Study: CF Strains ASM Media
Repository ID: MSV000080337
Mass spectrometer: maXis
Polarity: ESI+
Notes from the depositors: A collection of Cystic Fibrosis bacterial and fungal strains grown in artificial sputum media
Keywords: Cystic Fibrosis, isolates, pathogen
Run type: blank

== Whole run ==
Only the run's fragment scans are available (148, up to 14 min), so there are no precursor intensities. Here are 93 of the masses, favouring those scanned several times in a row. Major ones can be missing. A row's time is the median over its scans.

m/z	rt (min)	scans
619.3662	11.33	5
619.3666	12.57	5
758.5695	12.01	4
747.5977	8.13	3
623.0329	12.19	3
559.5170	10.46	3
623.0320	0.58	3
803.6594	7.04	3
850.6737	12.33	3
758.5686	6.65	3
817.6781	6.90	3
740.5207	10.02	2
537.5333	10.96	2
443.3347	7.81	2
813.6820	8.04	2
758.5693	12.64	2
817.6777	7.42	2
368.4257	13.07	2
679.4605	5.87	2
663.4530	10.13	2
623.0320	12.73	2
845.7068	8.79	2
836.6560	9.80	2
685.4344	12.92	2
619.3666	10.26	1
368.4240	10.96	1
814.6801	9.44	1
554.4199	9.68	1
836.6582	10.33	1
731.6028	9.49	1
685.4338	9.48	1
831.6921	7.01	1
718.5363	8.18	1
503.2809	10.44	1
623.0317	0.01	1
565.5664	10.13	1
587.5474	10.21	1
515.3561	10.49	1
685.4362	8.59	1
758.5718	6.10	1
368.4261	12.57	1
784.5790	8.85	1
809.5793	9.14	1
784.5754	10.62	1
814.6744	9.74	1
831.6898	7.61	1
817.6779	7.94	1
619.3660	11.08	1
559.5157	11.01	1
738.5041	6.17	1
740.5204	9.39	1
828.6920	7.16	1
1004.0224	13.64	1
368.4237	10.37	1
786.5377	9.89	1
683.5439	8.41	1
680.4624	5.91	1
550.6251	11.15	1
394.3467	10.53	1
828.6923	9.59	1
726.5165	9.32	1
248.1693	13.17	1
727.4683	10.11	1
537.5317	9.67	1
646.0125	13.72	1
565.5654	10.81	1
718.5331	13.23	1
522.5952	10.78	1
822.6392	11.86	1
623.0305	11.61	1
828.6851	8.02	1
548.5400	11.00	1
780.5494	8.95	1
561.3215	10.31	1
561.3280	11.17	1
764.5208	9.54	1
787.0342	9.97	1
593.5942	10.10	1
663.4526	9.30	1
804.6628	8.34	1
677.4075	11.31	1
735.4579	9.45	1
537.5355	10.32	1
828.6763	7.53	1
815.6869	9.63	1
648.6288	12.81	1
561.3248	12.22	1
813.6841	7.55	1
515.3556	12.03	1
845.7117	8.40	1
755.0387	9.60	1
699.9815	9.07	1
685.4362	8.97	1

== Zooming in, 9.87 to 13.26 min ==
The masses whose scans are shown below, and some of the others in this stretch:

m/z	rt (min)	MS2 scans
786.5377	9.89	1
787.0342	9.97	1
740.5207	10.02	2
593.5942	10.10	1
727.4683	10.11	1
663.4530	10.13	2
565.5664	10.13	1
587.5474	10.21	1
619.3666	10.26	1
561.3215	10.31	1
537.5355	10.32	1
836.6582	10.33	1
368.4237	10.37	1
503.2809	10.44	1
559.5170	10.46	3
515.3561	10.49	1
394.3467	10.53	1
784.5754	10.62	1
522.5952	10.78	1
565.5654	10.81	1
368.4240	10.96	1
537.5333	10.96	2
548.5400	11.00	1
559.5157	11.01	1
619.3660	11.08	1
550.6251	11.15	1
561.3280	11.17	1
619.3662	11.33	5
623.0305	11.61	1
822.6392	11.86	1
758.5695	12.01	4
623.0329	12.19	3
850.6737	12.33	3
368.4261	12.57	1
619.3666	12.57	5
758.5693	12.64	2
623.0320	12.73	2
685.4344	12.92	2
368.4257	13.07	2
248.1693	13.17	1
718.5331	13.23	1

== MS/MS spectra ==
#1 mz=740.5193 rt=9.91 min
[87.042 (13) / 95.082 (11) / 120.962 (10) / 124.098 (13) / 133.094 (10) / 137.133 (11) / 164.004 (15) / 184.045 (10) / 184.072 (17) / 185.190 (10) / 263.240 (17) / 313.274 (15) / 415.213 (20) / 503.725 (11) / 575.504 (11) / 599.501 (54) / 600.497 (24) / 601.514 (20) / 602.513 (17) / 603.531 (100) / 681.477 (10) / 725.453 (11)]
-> Tentative composition C41H75NO8P+. Class: Glycerophospholipids.
Peaks: 137.133 = C10H17+; 185.190 = C12H25O+; 313.274 = C19H37O3+; 575.504 = C37H67O4+; 599.501 = C39H67O4+; 600.497 = C38H66NO4+; 602.513 = C38H68NO4+

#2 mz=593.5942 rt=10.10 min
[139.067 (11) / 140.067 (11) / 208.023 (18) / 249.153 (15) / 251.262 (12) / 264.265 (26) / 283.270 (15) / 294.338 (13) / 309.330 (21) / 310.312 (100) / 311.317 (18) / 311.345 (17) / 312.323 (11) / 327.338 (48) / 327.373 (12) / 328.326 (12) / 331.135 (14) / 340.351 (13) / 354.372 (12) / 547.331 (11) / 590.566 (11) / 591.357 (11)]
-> Tentative composition C38H77N2O2+.

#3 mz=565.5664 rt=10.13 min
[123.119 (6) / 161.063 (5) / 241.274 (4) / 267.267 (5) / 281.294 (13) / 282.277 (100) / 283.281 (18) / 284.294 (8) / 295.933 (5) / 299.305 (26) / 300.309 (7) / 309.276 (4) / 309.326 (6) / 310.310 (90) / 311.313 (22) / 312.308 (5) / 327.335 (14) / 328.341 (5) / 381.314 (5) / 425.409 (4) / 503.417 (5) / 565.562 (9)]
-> [M+H]+ of C36H72N2O2; probably N-[2-(hexadecanoylamino)ethyl]octadecanamide, CCCCCCCCCCCCCCCCCC(=O)NCCNC(=O)CCCCCCCCCCCCCCC or a near isomer. Class: Fatty Acyls.
Peaks: 267.267 = C18H35O+; 281.294 = C18H37N2+; 282.277 = C18H36NO+; 284.294 = C18H38NO+; 299.305 = C18H39N2O+; 309.326 = C20H41N2+; 310.310 = C20H40NO+; 327.335 = C20H43N2O+; 425.409 = C26H53N2O2+; 565.562 = C36H73N2O2+ (precursor)

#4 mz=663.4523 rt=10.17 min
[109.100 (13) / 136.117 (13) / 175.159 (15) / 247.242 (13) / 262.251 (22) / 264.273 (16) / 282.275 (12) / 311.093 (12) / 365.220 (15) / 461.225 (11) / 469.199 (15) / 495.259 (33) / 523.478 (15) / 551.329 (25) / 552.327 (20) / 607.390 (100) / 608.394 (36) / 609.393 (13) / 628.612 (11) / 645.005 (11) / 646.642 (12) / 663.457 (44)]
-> Composition C42H64O4P+; not identified further. A better scan would help confirm this. Much of the strong signal is not assigned to this ion.

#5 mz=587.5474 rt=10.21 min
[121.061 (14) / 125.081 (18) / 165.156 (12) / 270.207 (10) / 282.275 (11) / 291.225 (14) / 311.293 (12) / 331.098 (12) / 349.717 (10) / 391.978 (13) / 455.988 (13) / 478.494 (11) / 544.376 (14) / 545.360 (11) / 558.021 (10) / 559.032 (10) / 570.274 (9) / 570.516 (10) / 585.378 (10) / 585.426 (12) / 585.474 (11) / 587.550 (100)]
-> Elutes with scan 3, and together they fit one molecule, C36H72N2O2, as [M+H]+ there and [M+Na]+ here. So this ion is probably C36H72N2NaO2+.

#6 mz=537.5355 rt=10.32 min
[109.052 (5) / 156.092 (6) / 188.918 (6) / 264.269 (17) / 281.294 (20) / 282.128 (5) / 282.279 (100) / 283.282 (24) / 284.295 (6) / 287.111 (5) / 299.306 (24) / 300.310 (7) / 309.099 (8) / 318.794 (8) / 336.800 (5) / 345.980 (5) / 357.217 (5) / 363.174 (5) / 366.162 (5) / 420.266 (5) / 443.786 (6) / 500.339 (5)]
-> Tentative composition C34H69N2O2+.
Possible structures for C34H68N2O2 [M+H]+ (probability): N-[2-(hexadecanoylamino)ethyl]hexadecanamide, CCCCCCCCCCCCCCCC(=O)NCCNC(=O)CCCCCCCCCCCCCCC (0.29); something else (0.71)
Peaks: 264.269 = C18H34N+; 281.294 = C18H37N2+; 282.279 = C18H36NO+; 284.295 = C18H38NO+; 299.306 = C18H39N2O+

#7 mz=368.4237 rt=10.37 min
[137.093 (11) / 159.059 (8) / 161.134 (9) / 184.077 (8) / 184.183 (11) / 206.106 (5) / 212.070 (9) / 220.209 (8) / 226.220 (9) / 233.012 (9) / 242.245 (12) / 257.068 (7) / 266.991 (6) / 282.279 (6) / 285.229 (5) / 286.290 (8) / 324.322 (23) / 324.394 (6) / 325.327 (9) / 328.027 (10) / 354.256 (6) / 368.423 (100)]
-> Tentative composition C25H54N+. A better scan would help confirm this.

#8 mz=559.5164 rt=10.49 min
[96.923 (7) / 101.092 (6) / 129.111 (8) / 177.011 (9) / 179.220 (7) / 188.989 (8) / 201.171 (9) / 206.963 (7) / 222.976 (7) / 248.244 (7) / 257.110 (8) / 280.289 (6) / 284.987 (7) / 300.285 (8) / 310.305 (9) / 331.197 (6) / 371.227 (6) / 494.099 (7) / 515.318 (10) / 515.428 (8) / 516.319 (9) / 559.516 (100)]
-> Tentative composition C34H68N2NaO2+. This ion alone may not settle the call.

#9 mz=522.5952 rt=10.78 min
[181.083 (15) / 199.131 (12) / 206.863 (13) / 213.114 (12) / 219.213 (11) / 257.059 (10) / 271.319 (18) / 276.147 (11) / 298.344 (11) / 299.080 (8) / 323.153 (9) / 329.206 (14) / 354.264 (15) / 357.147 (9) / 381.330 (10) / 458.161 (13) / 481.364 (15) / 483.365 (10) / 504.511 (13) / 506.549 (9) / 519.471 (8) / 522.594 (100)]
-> Tentative composition C36H76N+. A better scan would help confirm this. Much of the strong signal is not assigned to this ion.

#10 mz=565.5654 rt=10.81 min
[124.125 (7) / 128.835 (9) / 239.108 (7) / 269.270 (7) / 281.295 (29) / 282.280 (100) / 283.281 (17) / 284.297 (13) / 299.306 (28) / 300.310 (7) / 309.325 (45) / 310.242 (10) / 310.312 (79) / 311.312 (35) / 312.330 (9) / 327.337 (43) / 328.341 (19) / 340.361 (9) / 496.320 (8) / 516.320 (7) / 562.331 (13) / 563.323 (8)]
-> [M+H]+ of C36H72N2O2; a weak lead is N-[2-(hexadecanoylamino)ethyl]octadecanamide, CCCCCCCCCCCCCCCCCC(=O)NCCNC(=O)CCCCCCCCCCCCCCC or something close to it.
Peaks: 281.295 = C18H37N2+; 282.280 = C18H36NO+; 284.297 = C18H38NO+; 299.306 = C18H39N2O+; 309.325 = C20H41N2+; 310.312 = C20H40NO+; 327.337 = C20H43N2O+

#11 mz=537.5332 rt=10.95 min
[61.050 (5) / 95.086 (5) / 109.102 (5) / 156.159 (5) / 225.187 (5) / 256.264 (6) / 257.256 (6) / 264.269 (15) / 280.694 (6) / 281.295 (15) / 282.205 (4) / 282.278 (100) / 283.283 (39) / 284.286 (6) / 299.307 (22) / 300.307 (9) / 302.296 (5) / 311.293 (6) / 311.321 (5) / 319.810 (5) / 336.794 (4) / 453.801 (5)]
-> C34H69N2O2+; most likely C34H68N2O2 as [M+H]+. No structure assigned. A better scan would help confirm this.
Possible structures for C34H68N2O2 [M+H]+ (probability): N-[2-(hexadecanoylamino)ethyl]hexadecanamide, CCCCCCCCCCCCCCCC(=O)NCCNC(=O)CCCCCCCCCCCCCCC (0.27); 2-hexyl-N-[2-(2-hexyldecanoylamino)ethyl]decanamide, CCCCCCCCC(CCCCCC)C(=O)NCCNC(=O)C(CCCCCC)CCCCCCCC (0.03); something else (0.70)
Peaks: 95.086 = C7H11+; 109.102 = C8H13+; 225.187 = C14H25O2+; 256.264 = C16H34NO+; 264.269 = C18H34N+; 281.295 = C18H37N2+; 282.278 = C18H36NO+; 299.307 = C18H39N2O+; 311.293 = C20H39O2+

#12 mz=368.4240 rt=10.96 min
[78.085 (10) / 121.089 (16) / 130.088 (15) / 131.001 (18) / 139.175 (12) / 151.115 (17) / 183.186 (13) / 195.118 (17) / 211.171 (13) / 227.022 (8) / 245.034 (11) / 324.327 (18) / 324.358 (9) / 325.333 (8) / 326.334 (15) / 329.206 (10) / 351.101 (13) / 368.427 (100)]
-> Tentative composition C25H54N+. A better scan would help confirm this.

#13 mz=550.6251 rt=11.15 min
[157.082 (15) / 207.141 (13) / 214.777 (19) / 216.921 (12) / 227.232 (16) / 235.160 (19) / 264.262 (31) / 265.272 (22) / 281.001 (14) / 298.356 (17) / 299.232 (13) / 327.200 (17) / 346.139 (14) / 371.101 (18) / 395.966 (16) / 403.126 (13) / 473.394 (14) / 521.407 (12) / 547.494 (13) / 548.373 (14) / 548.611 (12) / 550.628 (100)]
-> Tentative composition C38H80N+. A better scan would help confirm this. Much of the strong signal is not assigned to this ion.

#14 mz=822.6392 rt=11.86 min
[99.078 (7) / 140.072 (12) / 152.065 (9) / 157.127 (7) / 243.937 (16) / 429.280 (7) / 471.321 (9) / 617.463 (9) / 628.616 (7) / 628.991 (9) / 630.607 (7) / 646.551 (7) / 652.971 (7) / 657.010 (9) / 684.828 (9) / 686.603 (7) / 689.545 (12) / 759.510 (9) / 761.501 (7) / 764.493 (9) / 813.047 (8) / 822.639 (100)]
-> Tentative composition C46H89NNaO9+. This ion alone may not settle the call.

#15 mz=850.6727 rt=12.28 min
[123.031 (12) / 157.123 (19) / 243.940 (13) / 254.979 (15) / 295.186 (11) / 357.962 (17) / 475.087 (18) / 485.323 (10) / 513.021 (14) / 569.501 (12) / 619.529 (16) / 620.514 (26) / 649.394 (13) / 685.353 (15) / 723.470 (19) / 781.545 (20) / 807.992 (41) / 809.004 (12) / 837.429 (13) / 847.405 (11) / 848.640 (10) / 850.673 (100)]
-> Tentative composition C48H93NNaO9+. This ion alone may not settle the call. Much of the strong signal is not assigned to this ion.

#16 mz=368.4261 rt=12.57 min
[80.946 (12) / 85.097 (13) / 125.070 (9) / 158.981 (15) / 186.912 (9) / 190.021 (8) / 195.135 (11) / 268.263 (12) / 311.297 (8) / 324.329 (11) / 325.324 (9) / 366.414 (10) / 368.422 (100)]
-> Tentative composition C25H54N+. A better scan would help confirm this.

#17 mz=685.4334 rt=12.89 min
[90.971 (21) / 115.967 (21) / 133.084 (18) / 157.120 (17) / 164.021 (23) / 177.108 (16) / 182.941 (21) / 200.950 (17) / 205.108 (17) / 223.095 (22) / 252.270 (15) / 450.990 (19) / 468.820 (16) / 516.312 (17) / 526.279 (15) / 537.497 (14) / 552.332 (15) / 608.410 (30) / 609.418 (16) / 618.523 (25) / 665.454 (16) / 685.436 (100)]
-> Composition C42H63NaO4P+; not identified further. This ion alone may not settle the call. Much of the strong signal is not assigned to this ion.

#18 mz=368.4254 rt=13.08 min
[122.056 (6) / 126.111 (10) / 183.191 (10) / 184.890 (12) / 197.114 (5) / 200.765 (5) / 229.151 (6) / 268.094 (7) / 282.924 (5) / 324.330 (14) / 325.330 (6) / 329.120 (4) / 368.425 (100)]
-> Tentative composition C25H54N+. A better scan would help confirm this.

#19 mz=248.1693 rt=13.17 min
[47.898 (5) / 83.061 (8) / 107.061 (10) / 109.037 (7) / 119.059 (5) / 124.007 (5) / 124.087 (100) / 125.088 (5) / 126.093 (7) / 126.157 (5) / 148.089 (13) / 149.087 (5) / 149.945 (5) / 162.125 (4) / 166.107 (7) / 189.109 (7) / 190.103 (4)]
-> No confident formula. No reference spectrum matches.

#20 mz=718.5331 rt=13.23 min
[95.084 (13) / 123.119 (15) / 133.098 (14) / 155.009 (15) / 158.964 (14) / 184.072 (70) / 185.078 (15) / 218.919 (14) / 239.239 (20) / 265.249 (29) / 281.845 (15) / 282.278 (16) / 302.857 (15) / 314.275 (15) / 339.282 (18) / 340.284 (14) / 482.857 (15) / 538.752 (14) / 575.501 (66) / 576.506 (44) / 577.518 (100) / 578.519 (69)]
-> Tentative composition C39H77NO8P+.
Peaks: 239.239 = C16H31O+; 282.278 = C18H36NO+; 340.284 = C20H38NO3+; 575.501 = C37H67O4+; 577.518 = C37H69O4+

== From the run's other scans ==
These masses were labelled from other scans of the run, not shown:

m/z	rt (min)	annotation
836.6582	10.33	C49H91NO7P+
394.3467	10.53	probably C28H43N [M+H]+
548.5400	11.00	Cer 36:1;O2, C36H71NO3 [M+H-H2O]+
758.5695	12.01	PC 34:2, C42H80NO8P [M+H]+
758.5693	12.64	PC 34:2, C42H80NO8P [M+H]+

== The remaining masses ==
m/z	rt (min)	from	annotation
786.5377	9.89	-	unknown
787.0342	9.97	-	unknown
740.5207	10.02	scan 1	tentatively C41H75NO8P+
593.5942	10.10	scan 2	tentatively C38H77N2O2+
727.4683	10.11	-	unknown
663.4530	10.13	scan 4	probably C42H64O4P+ (the spectrum may be mixed)
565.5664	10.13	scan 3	likely N-[2-(hexadecanoylamino)ethyl]octadecanamide or an isomer, C36H72N2O2 [M+H]+, usually a lab contaminant
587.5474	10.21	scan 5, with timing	probably [M+Na]+ of the molecule that gives 565.5664 (likely N-[2-(hexadecanoylamino)ethyl]octadecanamide or an isomer), usually a lab contaminant
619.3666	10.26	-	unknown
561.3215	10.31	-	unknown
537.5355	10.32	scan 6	tentatively C34H69N2O2+
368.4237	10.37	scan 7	tentatively C25H54N+
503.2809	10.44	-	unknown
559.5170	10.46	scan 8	tentatively C34H68N2NaO2+
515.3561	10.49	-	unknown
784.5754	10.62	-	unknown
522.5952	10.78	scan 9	tentatively C36H76N+ (the spectrum may be mixed)
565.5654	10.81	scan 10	tentatively N-[2-(hexadecanoylamino)ethyl]octadecanamide or an isomer, C36H72N2O2 [M+H]+, usually a lab contaminant
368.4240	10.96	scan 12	tentatively C25H54N+
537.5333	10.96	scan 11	probably C34H68N2O2 [M+H]+
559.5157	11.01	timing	probably [M+Na]+ of the molecule that gives 537.5333 (C34H68N2O2)
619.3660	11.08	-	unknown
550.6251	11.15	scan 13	tentatively C38H80N+ (the spectrum may be mixed)
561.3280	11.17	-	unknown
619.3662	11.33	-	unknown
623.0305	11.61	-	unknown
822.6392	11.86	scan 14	tentatively C46H89NNaO9+
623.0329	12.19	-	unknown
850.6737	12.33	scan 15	tentatively C48H93NNaO9+ (the spectrum may be mixed)
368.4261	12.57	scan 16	tentatively C25H54N+
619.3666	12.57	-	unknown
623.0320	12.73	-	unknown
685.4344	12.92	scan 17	probably C42H63NaO4P+ (the spectrum may be mixed)
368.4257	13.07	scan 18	tentatively C25H54N+
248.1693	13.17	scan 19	unknown
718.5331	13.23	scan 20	tentatively C39H77NO8P+

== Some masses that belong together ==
- At 10.13 min, 2 masses probably come from one molecule, likely N-[2-(hexadecanoylamino)ethyl]octadecanamide or an isomer (C36H72N2O2), usually a lab contaminant: 565.5664 [M+H]+ and 587.5474 [M+Na]+.
- At 10.96 min, 2 masses probably come from one molecule, C34H68N2O2: 537.5333 [M+H]+ and 559.5157 [M+Na]+.